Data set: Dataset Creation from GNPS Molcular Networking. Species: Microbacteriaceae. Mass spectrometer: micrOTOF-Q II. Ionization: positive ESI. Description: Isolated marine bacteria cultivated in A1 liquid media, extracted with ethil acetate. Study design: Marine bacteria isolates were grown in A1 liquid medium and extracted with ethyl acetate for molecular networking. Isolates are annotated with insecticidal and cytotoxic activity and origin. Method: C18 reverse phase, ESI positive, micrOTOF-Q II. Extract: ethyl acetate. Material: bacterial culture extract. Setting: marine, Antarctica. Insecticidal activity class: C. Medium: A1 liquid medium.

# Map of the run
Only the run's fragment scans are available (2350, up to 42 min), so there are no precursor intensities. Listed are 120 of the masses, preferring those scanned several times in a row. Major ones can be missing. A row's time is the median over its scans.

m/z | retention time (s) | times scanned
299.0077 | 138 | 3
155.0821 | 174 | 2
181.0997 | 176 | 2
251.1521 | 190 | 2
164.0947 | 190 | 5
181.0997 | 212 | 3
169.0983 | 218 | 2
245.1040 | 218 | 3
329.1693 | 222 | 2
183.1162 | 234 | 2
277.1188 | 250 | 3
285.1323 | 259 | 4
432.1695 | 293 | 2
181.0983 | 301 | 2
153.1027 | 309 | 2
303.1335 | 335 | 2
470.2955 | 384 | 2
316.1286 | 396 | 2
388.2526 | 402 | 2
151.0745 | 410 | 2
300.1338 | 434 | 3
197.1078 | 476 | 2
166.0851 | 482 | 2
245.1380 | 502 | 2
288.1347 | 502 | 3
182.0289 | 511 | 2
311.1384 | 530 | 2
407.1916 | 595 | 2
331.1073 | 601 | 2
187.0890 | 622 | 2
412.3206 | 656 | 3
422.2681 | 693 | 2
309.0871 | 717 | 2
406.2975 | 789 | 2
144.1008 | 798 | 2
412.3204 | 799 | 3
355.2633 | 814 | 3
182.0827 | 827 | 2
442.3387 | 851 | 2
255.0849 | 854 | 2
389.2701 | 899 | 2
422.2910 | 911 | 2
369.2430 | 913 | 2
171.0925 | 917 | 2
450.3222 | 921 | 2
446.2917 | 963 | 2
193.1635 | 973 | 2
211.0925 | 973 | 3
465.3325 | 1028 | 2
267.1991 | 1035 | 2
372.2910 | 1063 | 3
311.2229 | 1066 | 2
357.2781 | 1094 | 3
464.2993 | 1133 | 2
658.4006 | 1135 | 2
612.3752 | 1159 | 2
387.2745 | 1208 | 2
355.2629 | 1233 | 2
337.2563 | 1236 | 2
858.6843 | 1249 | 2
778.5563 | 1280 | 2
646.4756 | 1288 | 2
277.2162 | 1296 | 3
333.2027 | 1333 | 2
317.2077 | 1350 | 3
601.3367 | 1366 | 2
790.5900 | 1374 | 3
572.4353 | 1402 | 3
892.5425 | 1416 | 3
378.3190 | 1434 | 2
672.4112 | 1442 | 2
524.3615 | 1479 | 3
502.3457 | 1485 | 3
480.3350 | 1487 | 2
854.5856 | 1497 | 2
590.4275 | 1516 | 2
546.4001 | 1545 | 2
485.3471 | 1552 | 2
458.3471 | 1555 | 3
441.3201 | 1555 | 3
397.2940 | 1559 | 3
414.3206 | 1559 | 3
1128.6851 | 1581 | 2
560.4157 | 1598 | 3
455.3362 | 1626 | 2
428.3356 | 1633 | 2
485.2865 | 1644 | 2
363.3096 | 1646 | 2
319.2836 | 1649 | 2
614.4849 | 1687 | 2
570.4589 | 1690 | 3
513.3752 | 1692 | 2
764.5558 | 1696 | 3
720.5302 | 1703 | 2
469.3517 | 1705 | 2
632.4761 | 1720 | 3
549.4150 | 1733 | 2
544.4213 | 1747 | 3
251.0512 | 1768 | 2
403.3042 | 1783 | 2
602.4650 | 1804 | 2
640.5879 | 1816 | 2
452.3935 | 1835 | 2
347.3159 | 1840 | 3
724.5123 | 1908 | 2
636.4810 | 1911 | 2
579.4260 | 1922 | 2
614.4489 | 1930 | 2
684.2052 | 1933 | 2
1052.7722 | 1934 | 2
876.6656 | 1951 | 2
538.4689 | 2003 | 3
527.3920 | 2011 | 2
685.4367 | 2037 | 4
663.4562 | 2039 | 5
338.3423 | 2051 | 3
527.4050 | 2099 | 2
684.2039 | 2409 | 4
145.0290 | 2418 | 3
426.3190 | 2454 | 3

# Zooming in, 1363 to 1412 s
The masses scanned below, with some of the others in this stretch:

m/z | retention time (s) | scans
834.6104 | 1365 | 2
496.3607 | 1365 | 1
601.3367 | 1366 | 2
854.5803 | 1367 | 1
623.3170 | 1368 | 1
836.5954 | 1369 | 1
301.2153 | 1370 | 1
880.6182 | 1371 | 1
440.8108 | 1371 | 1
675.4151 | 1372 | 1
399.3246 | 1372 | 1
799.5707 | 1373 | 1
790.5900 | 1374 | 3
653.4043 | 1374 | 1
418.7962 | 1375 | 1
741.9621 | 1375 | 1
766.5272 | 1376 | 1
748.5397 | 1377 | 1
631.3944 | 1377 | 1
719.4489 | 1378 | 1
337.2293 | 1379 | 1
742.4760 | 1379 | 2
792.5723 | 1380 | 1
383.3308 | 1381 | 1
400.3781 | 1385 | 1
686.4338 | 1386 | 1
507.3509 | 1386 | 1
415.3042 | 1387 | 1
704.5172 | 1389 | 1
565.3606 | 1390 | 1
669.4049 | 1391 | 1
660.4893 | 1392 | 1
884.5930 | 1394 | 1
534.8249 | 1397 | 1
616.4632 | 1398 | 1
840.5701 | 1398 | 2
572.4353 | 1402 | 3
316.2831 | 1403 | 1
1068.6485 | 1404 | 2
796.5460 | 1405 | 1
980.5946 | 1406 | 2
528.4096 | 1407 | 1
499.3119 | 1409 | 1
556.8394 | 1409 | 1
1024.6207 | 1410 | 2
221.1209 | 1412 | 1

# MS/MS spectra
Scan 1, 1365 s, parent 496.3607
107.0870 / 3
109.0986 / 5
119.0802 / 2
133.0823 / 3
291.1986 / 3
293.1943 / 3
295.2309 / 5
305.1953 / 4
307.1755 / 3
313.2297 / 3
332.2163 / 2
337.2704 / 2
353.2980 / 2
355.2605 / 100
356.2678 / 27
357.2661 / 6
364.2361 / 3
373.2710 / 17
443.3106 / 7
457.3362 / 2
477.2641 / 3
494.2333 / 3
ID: Composition C28H50NO6+; not identified further. Some main peaks are unassigned, so the spectrum may be mixed.

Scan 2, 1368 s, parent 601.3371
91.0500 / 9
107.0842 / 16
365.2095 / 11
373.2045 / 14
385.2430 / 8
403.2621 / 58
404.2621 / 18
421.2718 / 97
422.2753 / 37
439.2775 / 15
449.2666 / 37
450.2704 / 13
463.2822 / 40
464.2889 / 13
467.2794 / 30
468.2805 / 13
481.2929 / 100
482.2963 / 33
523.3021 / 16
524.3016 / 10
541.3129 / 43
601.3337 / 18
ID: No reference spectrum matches. No formula scored well. Losses from the precursor: C2H4O2 to 541.3129, C6H12O6 to 421.2718.

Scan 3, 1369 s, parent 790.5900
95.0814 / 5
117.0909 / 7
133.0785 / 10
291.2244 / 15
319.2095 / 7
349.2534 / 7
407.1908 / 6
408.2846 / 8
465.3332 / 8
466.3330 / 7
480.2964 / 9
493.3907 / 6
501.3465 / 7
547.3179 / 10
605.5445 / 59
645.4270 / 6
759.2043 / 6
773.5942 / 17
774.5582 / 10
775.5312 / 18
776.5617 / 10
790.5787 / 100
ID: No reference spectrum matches. No formula scored well. Fragments with one fitting formula: 117.0909 C6H13O2+.

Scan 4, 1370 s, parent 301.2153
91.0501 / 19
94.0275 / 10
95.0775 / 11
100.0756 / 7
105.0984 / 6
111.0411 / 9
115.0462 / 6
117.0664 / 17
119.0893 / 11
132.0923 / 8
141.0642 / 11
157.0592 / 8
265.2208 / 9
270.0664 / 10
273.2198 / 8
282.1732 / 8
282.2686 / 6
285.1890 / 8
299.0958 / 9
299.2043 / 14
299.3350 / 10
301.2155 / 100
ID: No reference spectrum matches. No formula scored well. Losses from the precursor: CO to 273.2198. Fragments with one fitting formula: 100.0756 C5H10NO+.

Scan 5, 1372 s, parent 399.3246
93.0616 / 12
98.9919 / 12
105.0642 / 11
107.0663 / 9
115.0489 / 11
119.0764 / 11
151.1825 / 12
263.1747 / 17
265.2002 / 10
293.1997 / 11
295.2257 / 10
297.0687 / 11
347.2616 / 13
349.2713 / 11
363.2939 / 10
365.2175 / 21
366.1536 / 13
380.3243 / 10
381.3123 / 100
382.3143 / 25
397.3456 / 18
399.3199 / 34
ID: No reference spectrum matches. Ranked ion formulas (unconfirmed): C27H43O2+ 0.23. Losses from the precursor: H2O to 381.3123. Fragments with one fitting formula: 115.0489 C4H7N2O2+.

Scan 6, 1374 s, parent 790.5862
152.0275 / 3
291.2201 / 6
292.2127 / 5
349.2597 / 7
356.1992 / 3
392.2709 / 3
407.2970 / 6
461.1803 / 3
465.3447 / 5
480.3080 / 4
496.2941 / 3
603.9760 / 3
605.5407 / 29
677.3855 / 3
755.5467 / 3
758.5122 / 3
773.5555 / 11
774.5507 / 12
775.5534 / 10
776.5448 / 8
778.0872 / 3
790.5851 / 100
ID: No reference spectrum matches. No formula scored well. Losses from the precursor: NH3 to 773.5555, H2O + NH3 to 755.5467.

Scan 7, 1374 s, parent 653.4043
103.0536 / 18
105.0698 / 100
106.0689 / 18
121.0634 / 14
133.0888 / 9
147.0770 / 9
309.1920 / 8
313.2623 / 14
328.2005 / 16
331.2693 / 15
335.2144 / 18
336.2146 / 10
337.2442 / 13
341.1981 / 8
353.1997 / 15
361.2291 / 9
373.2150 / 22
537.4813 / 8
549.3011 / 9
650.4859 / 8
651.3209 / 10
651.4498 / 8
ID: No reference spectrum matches. No formula scored well. Fragments with one fitting formula: 105.0698 C8H9+, 103.0536 C8H7+.

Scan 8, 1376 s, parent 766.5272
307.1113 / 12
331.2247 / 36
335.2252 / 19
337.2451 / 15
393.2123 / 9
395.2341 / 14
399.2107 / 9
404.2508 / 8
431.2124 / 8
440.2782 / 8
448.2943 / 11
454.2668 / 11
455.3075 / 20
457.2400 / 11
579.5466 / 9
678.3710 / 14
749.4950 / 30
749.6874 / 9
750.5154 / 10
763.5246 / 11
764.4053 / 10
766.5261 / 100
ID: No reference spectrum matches. No formula scored well. Losses from the precursor: NH3 to 749.4950.

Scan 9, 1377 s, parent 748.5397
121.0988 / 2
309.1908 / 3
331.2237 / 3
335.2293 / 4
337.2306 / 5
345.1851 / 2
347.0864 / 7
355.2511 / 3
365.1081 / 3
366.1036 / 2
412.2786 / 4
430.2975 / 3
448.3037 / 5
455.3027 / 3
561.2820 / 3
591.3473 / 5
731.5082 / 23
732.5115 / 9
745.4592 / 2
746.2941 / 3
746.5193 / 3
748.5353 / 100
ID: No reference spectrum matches. No formula scored well. Losses from the precursor: NH3 to 731.5082.

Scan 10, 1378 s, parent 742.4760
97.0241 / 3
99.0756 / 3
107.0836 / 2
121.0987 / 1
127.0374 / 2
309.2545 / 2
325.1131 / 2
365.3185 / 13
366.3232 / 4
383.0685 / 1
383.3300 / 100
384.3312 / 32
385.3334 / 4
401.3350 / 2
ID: Likely formula C39H64O12 ([M+NH4]+, ion C39H68NO12+). Class: Steroids and steroid derivatives.
Chance of each structure for C39H64O12 [M+NH4]+: 1-Hydroxyvitamin D3 cellobioside, C=C1C(=CC=C2CCCC3(C)C2CCC3C(C)CCCC(C)C)CC(OC2OC(CO)C(OC3OC(CO)C(O)C(O)C3O)C(O)C2O)CC1O: 0.24; not listed: 0.76
Assigned peaks: 365.3185 C27H41+; 383.3300 C27H43O+

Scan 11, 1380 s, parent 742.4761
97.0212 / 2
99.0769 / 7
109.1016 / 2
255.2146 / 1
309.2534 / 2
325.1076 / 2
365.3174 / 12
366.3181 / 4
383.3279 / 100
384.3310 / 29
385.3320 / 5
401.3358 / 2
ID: Likely formula C39H64O12 ([M+NH4]+, ion C39H68NO12+). Class: Steroids and steroid derivatives.
Chance of each structure for C39H64O12 [M+NH4]+: 1-Hydroxyvitamin D3 cellobioside, C=C1C(=CC=C2CCCC3(C)C2CCC3C(C)CCCC(C)C)CC(OC2OC(CO)C(OC3OC(CO)C(O)C(O)C3O)C(O)C2O)CC1O: 0.24; not listed: 0.76
Assigned peaks: 365.3174 C27H41+; 383.3279 C27H43O+

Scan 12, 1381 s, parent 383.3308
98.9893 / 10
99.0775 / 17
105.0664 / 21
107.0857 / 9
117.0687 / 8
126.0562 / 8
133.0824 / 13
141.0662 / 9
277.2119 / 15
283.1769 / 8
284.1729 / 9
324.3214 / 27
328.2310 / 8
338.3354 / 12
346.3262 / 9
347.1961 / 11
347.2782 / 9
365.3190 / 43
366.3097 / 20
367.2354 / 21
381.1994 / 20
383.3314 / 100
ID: Best ion formula, uncertain: C27H43O+.

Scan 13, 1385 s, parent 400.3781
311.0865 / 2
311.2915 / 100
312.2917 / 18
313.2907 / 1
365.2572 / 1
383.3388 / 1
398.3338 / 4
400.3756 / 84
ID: [M]+ of C24H50NO3; a weak lead is 2-hydroxyethyl-dimethyl-(2-octadecanoyloxyethyl)azanium, CCCCCCCCCCCCCCCCCC(=O)OCC[N+](C)(C)CCO or something close to it.
Assigned peaks: 311.2915 C20H39O2+; 400.3756 precursor

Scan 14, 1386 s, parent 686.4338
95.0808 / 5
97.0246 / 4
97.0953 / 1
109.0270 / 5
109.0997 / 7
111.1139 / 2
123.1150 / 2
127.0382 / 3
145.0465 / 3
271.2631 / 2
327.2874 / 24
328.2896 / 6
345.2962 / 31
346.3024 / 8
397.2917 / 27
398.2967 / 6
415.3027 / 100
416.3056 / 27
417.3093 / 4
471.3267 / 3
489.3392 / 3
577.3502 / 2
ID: Best ion formula, uncertain: C32H64NO14+.
Assigned peaks: 109.0270 C6H5O2+; 109.0997 C8H13+; 327.2874 C20H39O3+; 415.3027 C23H43O6+

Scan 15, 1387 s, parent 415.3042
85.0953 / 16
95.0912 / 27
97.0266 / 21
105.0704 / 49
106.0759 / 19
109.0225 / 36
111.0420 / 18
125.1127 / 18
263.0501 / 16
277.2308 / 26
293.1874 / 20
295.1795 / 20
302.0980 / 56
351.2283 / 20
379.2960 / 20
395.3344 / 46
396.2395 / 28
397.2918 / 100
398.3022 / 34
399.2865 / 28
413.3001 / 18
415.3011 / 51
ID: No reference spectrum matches. No formula scored well. Losses from the precursor: H2O to 397.2918.

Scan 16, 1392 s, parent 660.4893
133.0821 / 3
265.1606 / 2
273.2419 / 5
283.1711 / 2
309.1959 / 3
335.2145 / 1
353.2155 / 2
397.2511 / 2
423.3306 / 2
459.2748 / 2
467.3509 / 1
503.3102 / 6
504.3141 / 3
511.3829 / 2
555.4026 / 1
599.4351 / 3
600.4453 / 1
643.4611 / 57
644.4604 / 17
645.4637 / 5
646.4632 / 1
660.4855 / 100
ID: [M+NH4]+ of C32H66O12; a weak lead is CCCCCCCCCCOCCOCCOCCOCCOCCOCCOCCOCCOCCOCCOCCO or something close to it. Class: Organooxygen compounds.
Assigned peaks: 273.2419 C16H33O3+; 353.2155 C16H33O8+; 599.4351 C30H63O11+; 643.4611 C32H67O12+; 660.4855 precursor

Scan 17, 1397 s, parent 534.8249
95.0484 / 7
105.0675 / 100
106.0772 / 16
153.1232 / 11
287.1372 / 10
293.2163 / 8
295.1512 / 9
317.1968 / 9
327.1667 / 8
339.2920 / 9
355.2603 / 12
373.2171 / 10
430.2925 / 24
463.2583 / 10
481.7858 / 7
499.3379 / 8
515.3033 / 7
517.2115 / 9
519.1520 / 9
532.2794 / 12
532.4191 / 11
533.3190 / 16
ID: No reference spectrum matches. No formula scored well.

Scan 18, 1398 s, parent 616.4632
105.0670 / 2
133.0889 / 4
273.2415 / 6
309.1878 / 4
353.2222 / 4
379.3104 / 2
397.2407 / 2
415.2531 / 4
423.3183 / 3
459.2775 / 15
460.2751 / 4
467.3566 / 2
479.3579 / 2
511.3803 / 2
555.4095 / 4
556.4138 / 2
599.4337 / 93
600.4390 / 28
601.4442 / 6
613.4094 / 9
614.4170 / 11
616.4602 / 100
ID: [M+NH4]+ of C30H62O11; a weak lead is CCCCCCCCCCOCCOCCOCCOCCOCCOCCOCCOCCOCCOCCO or something close to it. Class: Organooxygen compounds.
Assigned peaks: 273.2415 C16H33O3+; 309.1878 C14H29O7+; 415.2531 C18H39O10+; 459.2775 C20H43O11+; 555.4095 C28H59O10+; 599.4337 C30H63O11+; 616.4602 precursor

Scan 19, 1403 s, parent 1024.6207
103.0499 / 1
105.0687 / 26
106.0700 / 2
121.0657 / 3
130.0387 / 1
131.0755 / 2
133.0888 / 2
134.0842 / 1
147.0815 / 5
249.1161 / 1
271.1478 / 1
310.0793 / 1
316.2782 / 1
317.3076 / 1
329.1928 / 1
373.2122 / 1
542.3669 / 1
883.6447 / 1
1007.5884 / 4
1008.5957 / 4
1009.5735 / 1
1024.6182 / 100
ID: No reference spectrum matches. No formula scored well. Losses from the precursor: NH3 to 1007.5884. Fragments with one fitting formula: 105.0687 C8H9+.

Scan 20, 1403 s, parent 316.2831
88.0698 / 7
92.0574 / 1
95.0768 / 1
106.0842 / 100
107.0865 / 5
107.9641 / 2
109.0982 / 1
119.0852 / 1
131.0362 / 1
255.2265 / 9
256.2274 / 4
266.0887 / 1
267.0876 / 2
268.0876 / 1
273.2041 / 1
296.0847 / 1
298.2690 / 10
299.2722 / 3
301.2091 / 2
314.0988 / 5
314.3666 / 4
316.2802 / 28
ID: Best ion formula, uncertain: C18H38NO3+. A better scan would help confirm this. Some main peaks are unassigned, so the spectrum may be mixed.

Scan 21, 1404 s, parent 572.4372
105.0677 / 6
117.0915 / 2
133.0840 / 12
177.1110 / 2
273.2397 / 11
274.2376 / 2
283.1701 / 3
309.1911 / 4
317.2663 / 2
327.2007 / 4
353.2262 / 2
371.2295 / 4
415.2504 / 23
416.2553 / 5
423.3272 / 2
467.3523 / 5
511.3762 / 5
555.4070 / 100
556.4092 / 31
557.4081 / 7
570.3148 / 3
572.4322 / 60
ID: Best ion formula, uncertain: C28H62NO10+. The call may need more than this one scan.
Chance of each structure for C28H58O10 [M+NH4]+: CCCCCCCCCCOCCOCCOCCOCCOCCOCCOCCOCCOCCO: 0.26; not listed: 0.74
Assigned peaks: 273.2397 C16H33O3+; 415.2504 C18H39O10+; 555.4070 C28H59O10+; 572.4322 precursor

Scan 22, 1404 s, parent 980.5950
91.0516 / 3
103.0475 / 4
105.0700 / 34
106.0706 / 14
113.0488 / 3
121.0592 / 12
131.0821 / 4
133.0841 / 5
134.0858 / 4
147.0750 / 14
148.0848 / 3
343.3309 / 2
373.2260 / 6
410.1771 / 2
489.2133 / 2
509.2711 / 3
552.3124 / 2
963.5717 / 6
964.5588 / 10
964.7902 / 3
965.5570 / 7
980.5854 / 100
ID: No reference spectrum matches. No formula scored well. Fragments with one fitting formula: 147.0750 C5H11N2O3+, 105.0700 C8H9+.

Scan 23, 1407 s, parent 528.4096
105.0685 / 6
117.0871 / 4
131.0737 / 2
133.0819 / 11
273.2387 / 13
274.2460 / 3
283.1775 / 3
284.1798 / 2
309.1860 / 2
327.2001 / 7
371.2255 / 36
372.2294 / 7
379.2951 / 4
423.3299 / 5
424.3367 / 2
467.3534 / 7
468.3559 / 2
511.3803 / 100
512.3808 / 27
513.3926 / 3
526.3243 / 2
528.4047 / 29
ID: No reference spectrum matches. No formula scored well. Losses from the precursor: NH3 to 511.3803. Fragments with one fitting formula: 105.0685 C8H9+.

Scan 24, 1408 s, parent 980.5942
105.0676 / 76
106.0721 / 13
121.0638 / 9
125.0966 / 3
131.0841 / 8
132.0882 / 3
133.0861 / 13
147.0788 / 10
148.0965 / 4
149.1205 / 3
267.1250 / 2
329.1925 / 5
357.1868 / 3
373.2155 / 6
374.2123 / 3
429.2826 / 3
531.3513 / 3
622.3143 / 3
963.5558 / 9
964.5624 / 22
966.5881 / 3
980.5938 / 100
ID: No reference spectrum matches. No formula scored well. Fragments with one fitting formula: 148.0965 C6H14NO3+, 133.0861 C6H13O3+.

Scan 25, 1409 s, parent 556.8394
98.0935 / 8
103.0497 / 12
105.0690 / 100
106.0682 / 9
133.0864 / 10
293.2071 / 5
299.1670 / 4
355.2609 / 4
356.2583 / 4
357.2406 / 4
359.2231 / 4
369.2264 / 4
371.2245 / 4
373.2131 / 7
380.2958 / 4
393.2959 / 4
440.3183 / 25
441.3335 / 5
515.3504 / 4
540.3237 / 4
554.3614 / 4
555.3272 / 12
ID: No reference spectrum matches. No formula scored well. Fragments with one fitting formula: 105.0690 C8H9+, 103.0497 C3H7N2O2+.

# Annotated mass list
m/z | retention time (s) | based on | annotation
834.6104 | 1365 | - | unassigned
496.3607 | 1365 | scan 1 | probably C28H50NO6+ (the spectrum may be mixed)
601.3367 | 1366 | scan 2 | unassigned
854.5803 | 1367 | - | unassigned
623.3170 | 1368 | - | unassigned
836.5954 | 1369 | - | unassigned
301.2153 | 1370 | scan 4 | unassigned
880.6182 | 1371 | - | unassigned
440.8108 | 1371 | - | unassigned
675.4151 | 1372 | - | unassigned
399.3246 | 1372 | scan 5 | unassigned
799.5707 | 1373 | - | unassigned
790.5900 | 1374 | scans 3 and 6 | unassigned
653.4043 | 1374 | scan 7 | unassigned
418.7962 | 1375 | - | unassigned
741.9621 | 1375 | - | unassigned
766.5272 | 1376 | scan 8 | unassigned
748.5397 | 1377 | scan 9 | unassigned
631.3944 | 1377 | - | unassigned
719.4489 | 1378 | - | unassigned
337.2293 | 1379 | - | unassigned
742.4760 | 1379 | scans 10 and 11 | probably C39H64O12 [M+NH4]+
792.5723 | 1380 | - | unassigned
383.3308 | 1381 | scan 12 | tentatively C27H43O+
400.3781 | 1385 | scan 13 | tentatively 2-hydroxyethyl-dimethyl-(2-octadecanoyloxyethyl)azanium or an isomer, C24H50NO3 [M]+, usually a lab contaminant
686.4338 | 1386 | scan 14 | tentatively C32H64NO14+
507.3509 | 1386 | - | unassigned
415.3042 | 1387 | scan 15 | unassigned
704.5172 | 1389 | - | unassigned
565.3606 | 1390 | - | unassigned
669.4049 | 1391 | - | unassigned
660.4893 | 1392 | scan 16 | tentatively CCCCCCCCCCOCCOCCOCCOCCOCCOCCOCCOCCOCCOCCOCCO or an isomer, C32H66O12 [M+NH4]+, usually a lab contaminant
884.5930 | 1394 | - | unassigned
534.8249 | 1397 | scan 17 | unassigned
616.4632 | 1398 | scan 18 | tentatively CCCCCCCCCCOCCOCCOCCOCCOCCOCCOCCOCCOCCOCCO or an isomer, C30H62O11 [M+NH4]+, usually a lab contaminant
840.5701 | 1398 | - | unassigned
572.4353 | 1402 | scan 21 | tentatively C28H62NO10+
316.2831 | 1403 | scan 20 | tentatively C18H38NO3+ (the spectrum may be mixed)
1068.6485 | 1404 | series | likely a PEG-type polymer or detergent, in a series 44.026 Da apart in neutral mass
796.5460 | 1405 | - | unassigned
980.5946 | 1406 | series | likely a PEG-type polymer or detergent, in a series 44.026 Da apart in neutral mass
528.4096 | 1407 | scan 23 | unassigned
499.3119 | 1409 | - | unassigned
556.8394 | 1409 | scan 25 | unassigned
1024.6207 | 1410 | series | likely a PEG-type polymer or detergent, in a series 44.026 Da apart in neutral mass
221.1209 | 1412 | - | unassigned